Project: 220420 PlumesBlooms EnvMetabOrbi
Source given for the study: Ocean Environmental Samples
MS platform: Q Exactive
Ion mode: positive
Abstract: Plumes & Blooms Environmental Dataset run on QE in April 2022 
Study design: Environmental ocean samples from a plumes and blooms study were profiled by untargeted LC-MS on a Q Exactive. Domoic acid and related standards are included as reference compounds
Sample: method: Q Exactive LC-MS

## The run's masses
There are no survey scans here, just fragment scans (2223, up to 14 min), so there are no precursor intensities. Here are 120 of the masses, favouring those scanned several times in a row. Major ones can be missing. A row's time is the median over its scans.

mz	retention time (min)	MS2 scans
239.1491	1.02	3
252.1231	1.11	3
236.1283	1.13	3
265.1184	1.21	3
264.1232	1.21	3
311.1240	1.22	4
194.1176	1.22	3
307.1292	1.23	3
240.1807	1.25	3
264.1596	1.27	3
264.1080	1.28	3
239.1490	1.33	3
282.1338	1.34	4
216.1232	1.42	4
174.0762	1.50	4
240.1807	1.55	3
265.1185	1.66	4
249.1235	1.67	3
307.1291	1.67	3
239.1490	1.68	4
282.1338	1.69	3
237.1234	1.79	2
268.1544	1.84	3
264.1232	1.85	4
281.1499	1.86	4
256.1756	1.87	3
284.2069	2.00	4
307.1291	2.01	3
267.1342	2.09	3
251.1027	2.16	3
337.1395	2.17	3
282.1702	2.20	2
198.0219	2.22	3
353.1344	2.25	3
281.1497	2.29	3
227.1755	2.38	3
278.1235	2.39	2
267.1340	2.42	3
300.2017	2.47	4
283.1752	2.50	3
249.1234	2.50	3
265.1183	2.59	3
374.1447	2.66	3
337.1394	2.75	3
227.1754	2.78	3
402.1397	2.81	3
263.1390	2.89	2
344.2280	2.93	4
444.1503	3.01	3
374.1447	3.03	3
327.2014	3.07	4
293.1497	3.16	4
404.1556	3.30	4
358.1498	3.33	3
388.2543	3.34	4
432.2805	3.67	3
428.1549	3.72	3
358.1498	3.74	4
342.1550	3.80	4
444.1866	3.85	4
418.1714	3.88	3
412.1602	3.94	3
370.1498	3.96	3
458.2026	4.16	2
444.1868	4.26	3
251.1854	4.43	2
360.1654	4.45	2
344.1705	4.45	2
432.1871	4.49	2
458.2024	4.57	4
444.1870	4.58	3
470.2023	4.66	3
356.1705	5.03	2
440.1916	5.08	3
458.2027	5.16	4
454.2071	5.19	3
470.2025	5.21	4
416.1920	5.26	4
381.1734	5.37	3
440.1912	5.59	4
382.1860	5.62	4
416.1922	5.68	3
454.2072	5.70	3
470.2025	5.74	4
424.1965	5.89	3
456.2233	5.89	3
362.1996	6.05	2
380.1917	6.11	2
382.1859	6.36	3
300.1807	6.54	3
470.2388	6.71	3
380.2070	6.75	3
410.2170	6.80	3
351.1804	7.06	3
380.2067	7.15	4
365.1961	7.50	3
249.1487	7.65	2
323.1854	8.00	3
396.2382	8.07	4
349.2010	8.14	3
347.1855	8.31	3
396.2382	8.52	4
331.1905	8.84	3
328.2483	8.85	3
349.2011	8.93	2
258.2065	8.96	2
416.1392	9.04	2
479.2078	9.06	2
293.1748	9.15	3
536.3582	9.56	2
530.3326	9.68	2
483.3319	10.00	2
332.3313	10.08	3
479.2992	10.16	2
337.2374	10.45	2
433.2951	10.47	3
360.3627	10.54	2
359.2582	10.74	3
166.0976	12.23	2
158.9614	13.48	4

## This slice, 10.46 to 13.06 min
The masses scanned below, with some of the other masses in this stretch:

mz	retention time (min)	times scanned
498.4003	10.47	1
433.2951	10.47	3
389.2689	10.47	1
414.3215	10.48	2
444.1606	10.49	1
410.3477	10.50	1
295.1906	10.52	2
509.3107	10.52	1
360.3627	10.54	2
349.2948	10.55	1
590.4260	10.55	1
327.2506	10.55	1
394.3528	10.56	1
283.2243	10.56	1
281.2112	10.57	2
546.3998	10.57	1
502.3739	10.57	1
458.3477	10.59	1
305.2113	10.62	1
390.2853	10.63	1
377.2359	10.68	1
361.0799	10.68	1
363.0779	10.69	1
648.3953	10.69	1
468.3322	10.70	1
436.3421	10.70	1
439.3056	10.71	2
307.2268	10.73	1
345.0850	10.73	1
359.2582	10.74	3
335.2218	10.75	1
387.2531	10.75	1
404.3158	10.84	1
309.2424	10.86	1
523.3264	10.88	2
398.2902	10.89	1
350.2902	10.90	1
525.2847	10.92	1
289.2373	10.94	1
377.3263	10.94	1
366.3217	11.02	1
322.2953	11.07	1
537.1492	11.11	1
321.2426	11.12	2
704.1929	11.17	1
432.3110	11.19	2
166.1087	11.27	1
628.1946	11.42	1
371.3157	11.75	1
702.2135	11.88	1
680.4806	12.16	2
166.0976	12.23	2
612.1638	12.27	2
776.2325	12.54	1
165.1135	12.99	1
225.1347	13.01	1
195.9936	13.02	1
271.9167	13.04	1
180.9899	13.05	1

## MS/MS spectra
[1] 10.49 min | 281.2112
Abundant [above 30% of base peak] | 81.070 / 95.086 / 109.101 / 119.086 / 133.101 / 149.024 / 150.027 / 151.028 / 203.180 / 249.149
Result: Ion formula probably C17H29O3+.
Peak formulas, by exact mass: 203.180: C15H23+ loss of C2H6O3; 119.086: C9H11+; 109.101: C8H13+; 95.086: C7H11+; 81.070: C6H9+

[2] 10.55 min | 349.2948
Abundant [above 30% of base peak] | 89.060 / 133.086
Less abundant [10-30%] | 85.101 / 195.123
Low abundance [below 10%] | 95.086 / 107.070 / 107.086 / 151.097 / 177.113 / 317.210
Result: Tentatively 2-[2-[2-(2-undecoxyethoxy)ethoxy]ethoxy]ethanol, CCCCCCCCCCCOCCOCCOCCOCCO or a related isomer (C19H40O5, [M+H]+).
Peak formulas, by exact mass: 195.123: C8H19O5+; 151.097: C6H15O4+; 107.070: C4H11O3+; 85.101: C6H13+

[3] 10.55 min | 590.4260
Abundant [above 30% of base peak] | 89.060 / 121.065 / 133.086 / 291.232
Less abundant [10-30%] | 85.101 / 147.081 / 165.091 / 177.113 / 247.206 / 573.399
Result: Tentatively CCCCCCCCCc1ccc(OCCOCCOCCOCCOCCOCCOCCOCCO)cc1 or a related isomer (C31H56O9, [M+NH4]+). Likely class: Phenol ethers.
Peak formulas, by exact mass: 573.399: C31H57O9+ loss of NH3; 291.232: C19H31O2+; 247.206: C17H27O+; 165.091: C10H13O2+; 147.081: C10H11O+; 121.065: C8H9O+; 85.101: C6H13+
Ranked candidates for C31H56O9 [M+NH4]+: CCCCCCCCCc1ccc(OCCOCCOCCOCCOCCOCCOCCOCCO)cc1, p=0.30; CCCCCCC(C)(C)c1ccc(OCCOCCOCCOCCOCCOCCOCCOCCO)cc1, p=0.20; something else, p=0.50

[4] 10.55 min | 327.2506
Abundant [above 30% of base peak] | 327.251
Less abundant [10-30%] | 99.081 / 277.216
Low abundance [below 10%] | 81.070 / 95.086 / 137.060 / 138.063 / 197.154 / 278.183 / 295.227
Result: Fragments with one fitting formula: 99.081 C6H11O+, 95.086 C7H11+, 81.070 C6H9+.

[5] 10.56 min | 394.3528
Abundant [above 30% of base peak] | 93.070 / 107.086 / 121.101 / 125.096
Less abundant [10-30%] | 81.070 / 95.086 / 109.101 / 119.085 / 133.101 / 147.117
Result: Likely formula C21H44O5 ([M+NH4]+, ion C21H48NO5+). Likely class: Organooxygen compounds. This scan alone may not settle the call.
Peak formulas, by exact mass: 147.117: C11H15+; 125.096: C8H13O+; 119.085: C9H11+; 109.101: C8H13+; 107.086: C8H11+; 95.086: C7H11+; 93.070: C7H9+; 81.070: C6H9+
Ranked candidates for C21H44O5 [M+NH4]+: 2-[2-[2-(2-tridecoxyethoxy)ethoxy]ethoxy]ethanol, CCCCCCCCCCCCCOCCOCCOCCOCCO, p=0.35; 2-[2-[2-[2-(11-methyldodecoxy)ethoxy]ethoxy]ethoxy]ethanol, CC(C)CCCCCCCCCCOCCOCCOCCOCCO, p=0.10; CCCCCCCCCC(C)CCOCCOCCOCCOCCO (in silico), p=0.03; something else, p=0.52

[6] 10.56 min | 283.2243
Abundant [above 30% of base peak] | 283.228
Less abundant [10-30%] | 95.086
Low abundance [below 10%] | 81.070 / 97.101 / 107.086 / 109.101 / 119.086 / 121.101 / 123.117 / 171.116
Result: Fragments with one fitting formula: 81.070 C6H9+.

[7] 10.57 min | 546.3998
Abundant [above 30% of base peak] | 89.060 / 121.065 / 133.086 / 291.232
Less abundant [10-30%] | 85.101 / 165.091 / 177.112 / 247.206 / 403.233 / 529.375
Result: Tentatively CCCCCCCCCc1ccc(OCCOCCOCCOCCOCCOCCOCCO)cc1 or a related isomer (C29H52O8, [M+NH4]+). Likely class: Benzene and substituted derivatives.
Peak formulas, by exact mass: 529.375: C29H53O8+ loss of NH3; 403.233: C20H35O8+; 291.232: C19H31O2+; 247.206: C17H27O+; 165.091: C10H13O2+; 121.065: C8H9O+; 85.101: C6H13+
Ranked candidates for C29H52O8 [M+NH4]+: CCCCCCCCCc1ccc(OCCOCCOCCOCCOCCOCCOCCO)cc1, p=0.22; CCCCCCC(C)(C)c1ccc(OCCOCCOCCOCCOCCOCCOCCO)cc1, p=0.18; something else, p=0.60

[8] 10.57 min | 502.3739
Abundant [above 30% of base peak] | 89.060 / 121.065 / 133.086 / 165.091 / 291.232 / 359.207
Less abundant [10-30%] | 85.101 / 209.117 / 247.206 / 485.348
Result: Likely formula C27H48O7 ([M+NH4]+, ion C27H52NO7+). Likely class: Benzene and substituted derivatives.
Peak formulas, by exact mass: 485.348: C27H49O7+ loss of NH3; 359.207: C18H31O7+; 247.206: C17H27O+; 209.117: C12H17O3+; 165.091: C10H13O2+; 121.065: C8H9O+; 85.101: C6H13+
Ranked candidates for C27H48O7 [M+NH4]+: CCCCCCC(C)(C)c1ccc(OCCOCCOCCOCCOCCOCCO)cc1, p=0.21; CCCCCCCCCc1ccc(OCCOCCOCCOCCOCCOCCO)cc1, p=0.14; something else, p=0.65

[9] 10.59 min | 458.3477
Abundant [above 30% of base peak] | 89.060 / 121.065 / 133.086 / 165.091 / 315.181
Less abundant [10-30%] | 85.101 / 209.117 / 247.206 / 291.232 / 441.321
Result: Likely formula C25H44O6 ([M+NH4]+, ion C25H48NO6+). Likely class: Benzene and substituted derivatives.
Peak formulas, by exact mass: 441.321: C25H45O6+ loss of NH3; 315.181: C16H27O6+; 247.206: C17H27O+; 209.117: C12H17O3+; 165.091: C10H13O2+; 121.065: C8H9O+; 85.101: C6H13+
Ranked candidates for C25H44O6 [M+NH4]+: CCCCCCC(C)(C)c1ccc(OCCOCCOCCOCCOCCO)cc1, p=0.28; CCCCCCCCCc1ccc(OCCOCCOCCOCCOCCO)cc1, p=0.14; something else, p=0.58

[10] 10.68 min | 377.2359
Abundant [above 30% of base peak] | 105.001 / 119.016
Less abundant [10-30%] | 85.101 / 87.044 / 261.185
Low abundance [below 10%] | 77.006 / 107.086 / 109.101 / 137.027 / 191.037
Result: Likely formula C19H36O5S ([M+H]+, ion C19H37O5S+).
Peak formulas, by exact mass: 261.185: C17H25O2+; 191.037: C7H11O4S+; 137.027: C4H9O3S+; 119.016: C4H7O2S+; 109.101: C8H13+; 107.086: C8H11+; 105.001: C3H5O2S+; 87.044: C4H7O2+; 85.101: C6H13+; 77.006: C2H5OS+

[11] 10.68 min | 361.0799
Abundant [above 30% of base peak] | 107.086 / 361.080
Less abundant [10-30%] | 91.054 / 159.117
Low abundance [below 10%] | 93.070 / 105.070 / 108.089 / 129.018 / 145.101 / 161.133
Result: Tentative formulas, best first: C13H18N2O8P+, score 0.33; C14H18ClN2O7+, score 0.24; C19H22BrO2+, score 0.23. Fragments with one fitting formula: 129.018 C5H5O4+, 107.086 C8H11+, 105.070 C8H9+, 93.070 C7H9+, 91.054 C7H7+.

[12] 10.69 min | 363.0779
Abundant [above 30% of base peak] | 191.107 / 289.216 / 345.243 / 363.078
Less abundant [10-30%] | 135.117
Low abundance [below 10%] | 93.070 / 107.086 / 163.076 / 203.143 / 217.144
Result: Fragments with one fitting formula: 135.117 C10H15+, 107.086 C8H11+, 93.070 C7H9+.

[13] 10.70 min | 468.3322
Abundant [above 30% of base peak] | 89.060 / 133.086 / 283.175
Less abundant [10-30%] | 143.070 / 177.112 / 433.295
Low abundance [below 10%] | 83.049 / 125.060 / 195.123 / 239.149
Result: Likely formula C26H42O6 ([M+NH4]+, ion C26H46NO6+).
Peak formulas, by exact mass: 433.295: C26H41O5+ loss of H2O + NH3; 239.149: C10H23O6+; 195.123: C8H19O5+; 143.070: C7H11O3+; 83.049: C5H7O+

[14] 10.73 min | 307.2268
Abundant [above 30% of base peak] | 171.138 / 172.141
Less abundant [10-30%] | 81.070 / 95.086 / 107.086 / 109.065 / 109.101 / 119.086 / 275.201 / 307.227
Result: Composition C19H31O3+; not identified further.
Peak formulas, by exact mass: 307.227: precursor; 275.201: C18H27O2+ loss of CH4O; 171.138: C10H19O2+; 119.086: C9H11+; 109.101: C8H13+; 109.065: C7H9O+; 107.086: C8H11+; 95.086: C7H11+; 81.070: C6H9+

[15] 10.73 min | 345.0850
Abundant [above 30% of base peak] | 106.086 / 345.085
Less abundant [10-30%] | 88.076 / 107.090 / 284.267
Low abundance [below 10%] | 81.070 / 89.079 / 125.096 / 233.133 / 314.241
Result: Tentative formulas, best first: C13H18N2O7P+, score 0.22; C14H18ClN2O6+, score 0.16. Fragments with one fitting formula: 106.086 C4H12NO2+, 88.076 C4H10NO+, 81.070 C6H9+.

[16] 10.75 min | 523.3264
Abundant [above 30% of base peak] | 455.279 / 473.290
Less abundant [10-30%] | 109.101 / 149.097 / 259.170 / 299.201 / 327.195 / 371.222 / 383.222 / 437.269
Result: Likely formula C29H46O8 ([M+H]+, ion C29H47O8+).
Peak formulas, by exact mass: 473.290: C28H41O6+; 455.279: C28H39O5+; 437.269: C28H37O4+; 299.201: C20H27O2+; 259.170: C17H23O2+; 149.097: C10H13O+; 109.101: C8H13+

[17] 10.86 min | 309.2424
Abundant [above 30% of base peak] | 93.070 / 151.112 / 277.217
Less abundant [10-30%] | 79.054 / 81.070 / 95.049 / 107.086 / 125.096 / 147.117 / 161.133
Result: Likely the lipid FA 18:3;O methyl ester (C19H32O3, [M+H]+).
Peak formulas, by exact mass: 277.217: C18H29O2+ loss of CH4O; 161.133: C12H17+; 151.112: C10H15O+; 147.117: C11H15+; 125.096: C8H13O+; 107.086: C8H11+; 95.049: C6H7O+; 93.070: C7H9+; 81.070: C6H9+; 79.054: C6H7+

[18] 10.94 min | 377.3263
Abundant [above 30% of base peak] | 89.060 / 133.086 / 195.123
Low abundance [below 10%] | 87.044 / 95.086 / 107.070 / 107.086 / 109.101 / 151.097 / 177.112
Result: Tentatively 2-[2-[2-(2-tridecoxyethoxy)ethoxy]ethoxy]ethanol, CCCCCCCCCCCCCOCCOCCOCCOCCO or a related isomer (C21H44O5, [M+H]+).
Peak formulas, by exact mass: 195.123: C8H19O5+; 151.097: C6H15O4+; 109.101: C8H13+; 107.086: C8H11+; 107.070: C4H11O3+; 95.086: C7H11+; 87.044: C4H7O2+

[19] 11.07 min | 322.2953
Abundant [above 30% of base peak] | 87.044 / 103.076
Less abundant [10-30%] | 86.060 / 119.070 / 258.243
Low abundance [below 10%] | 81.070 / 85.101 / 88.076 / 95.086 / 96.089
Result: Fragments with one fitting formula: 119.070 C5H11O3+, 103.076 C5H11O2+, 95.086 C7H11+, 88.076 C4H10NO+, 87.044 C4H7O2+, 86.060 C4H8NO+, 85.101 C6H13+.

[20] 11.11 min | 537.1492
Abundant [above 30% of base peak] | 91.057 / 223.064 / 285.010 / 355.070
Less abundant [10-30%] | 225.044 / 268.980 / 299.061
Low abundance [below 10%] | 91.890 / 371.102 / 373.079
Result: Reads as siloxane background ion.

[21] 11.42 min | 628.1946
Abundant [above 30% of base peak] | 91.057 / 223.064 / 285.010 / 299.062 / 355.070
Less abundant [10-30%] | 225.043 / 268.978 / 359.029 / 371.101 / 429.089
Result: Reads as siloxane background ion.

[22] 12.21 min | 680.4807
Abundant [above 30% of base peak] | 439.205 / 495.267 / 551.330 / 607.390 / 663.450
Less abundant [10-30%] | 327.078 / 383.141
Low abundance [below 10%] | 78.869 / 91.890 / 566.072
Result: [M+NH4]+ of C42H63O4P, probably Tris(2,4-di-tert-butylphenyl)phosphate, CC(C)(C)c1ccc(OP(=O)(Oc2ccc(C(C)(C)C)cc2C(C)(C)C)Oc2ccc(C(C)(C)C)cc2C(C)(C)C)c(C(C)(C)C)c1.
Peak formulas, by exact mass: 607.390: C38H56O4P+ loss of C4H11N; 551.330: C34H48O4P+; 495.267: C30H40O4P+; 439.205: C26H32O4P+; 383.141: C22H24O4P+; 327.078: C18H16O4P+
Ranked candidates for C42H63O4P [M+NH4]+: Tris(2,4-di-tert-butylphenyl)phosphate, CC(C)(C)c1ccc(OP(=O)(Oc2ccc(C(C)(C)C)cc2C(C)(C)C)Oc2ccc(C(C)(C)C)cc2C(C)(C)C)c(C(C)(C)C)c1, p=0.83; something else, p=0.17

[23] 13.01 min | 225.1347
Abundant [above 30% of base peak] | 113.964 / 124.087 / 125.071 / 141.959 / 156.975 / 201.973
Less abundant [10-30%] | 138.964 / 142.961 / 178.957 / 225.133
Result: Fragments with one fitting formula: 125.071 C6H9N2O+, 124.087 C6H10N3+.

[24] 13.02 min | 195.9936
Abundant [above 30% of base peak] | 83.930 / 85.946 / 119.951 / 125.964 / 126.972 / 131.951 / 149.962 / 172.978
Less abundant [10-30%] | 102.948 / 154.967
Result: Reads as inorganic or metal-containing ion.

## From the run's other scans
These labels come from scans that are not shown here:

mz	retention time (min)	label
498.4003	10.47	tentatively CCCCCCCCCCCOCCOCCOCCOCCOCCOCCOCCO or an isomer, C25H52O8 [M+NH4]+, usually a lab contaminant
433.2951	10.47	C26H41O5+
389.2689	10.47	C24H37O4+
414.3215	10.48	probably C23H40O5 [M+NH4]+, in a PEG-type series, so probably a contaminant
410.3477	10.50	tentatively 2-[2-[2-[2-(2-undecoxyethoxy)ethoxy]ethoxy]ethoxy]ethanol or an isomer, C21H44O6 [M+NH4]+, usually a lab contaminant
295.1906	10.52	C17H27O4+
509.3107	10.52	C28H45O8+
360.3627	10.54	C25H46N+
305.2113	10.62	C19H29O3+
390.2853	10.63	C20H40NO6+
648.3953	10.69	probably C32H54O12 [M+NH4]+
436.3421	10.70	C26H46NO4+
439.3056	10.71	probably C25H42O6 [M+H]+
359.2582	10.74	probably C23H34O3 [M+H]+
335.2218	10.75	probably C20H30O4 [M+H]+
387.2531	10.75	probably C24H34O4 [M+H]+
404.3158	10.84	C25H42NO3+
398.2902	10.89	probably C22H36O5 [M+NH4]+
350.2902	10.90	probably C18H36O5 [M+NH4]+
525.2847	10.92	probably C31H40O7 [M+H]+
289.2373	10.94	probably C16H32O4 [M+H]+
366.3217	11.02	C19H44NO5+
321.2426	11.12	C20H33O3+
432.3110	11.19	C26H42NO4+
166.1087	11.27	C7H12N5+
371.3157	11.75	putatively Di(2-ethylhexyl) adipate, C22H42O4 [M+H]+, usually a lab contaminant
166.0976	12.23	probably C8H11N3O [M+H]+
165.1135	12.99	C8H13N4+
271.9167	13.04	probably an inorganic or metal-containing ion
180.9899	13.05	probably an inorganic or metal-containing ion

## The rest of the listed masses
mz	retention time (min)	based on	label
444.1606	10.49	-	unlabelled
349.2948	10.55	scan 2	tentatively 2-[2-[2-(2-undecoxyethoxy)ethoxy]ethoxy]ethanol or an isomer, C19H40O5 [M+H]+, usually a lab contaminant
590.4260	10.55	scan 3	tentatively CCCCCCCCCc1ccc(OCCOCCOCCOCCOCCOCCOCCOCCO)cc1 or an isomer, C31H56O9 [M+NH4]+, usually a lab contaminant
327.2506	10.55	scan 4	unlabelled
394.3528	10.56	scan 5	probably C21H44O5 [M+NH4]+
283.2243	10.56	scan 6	unlabelled
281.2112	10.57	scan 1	tentatively C17H29O3+
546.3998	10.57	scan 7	tentatively CCCCCCCCCc1ccc(OCCOCCOCCOCCOCCOCCOCCO)cc1 or an isomer, C29H52O8 [M+NH4]+, usually a lab contaminant
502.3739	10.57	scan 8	probably C27H48O7 [M+NH4]+, in a PEG-type series, so probably a contaminant
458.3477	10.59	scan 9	probably C25H44O6 [M+NH4]+, in a PEG-type series, so probably a contaminant
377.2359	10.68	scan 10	probably C19H36O5S [M+H]+
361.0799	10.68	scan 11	unlabelled
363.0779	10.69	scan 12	unlabelled
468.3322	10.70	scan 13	probably C26H42O6 [M+NH4]+
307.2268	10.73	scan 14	C19H31O3+
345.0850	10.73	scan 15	unlabelled
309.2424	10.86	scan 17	likely FA 18:3;O methyl ester, C19H32O3 [M+H]+
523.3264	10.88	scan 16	probably C29H46O8 [M+H]+
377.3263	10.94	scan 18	tentatively 2-[2-[2-(2-tridecoxyethoxy)ethoxy]ethoxy]ethanol or an isomer, C21H44O5 [M+H]+, usually a lab contaminant
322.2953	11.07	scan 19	unlabelled
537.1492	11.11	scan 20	probably a siloxane background ion
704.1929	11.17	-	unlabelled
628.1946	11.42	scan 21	probably a siloxane background ion
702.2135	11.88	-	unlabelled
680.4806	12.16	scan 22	likely Tris(2,4-di-tert-butylphenyl)phosphate, C42H63O4P [M+NH4]+, usually a lab contaminant
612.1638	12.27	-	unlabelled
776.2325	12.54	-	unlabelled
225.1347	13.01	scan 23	unlabelled
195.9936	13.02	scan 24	probably an inorganic or metal-containing ion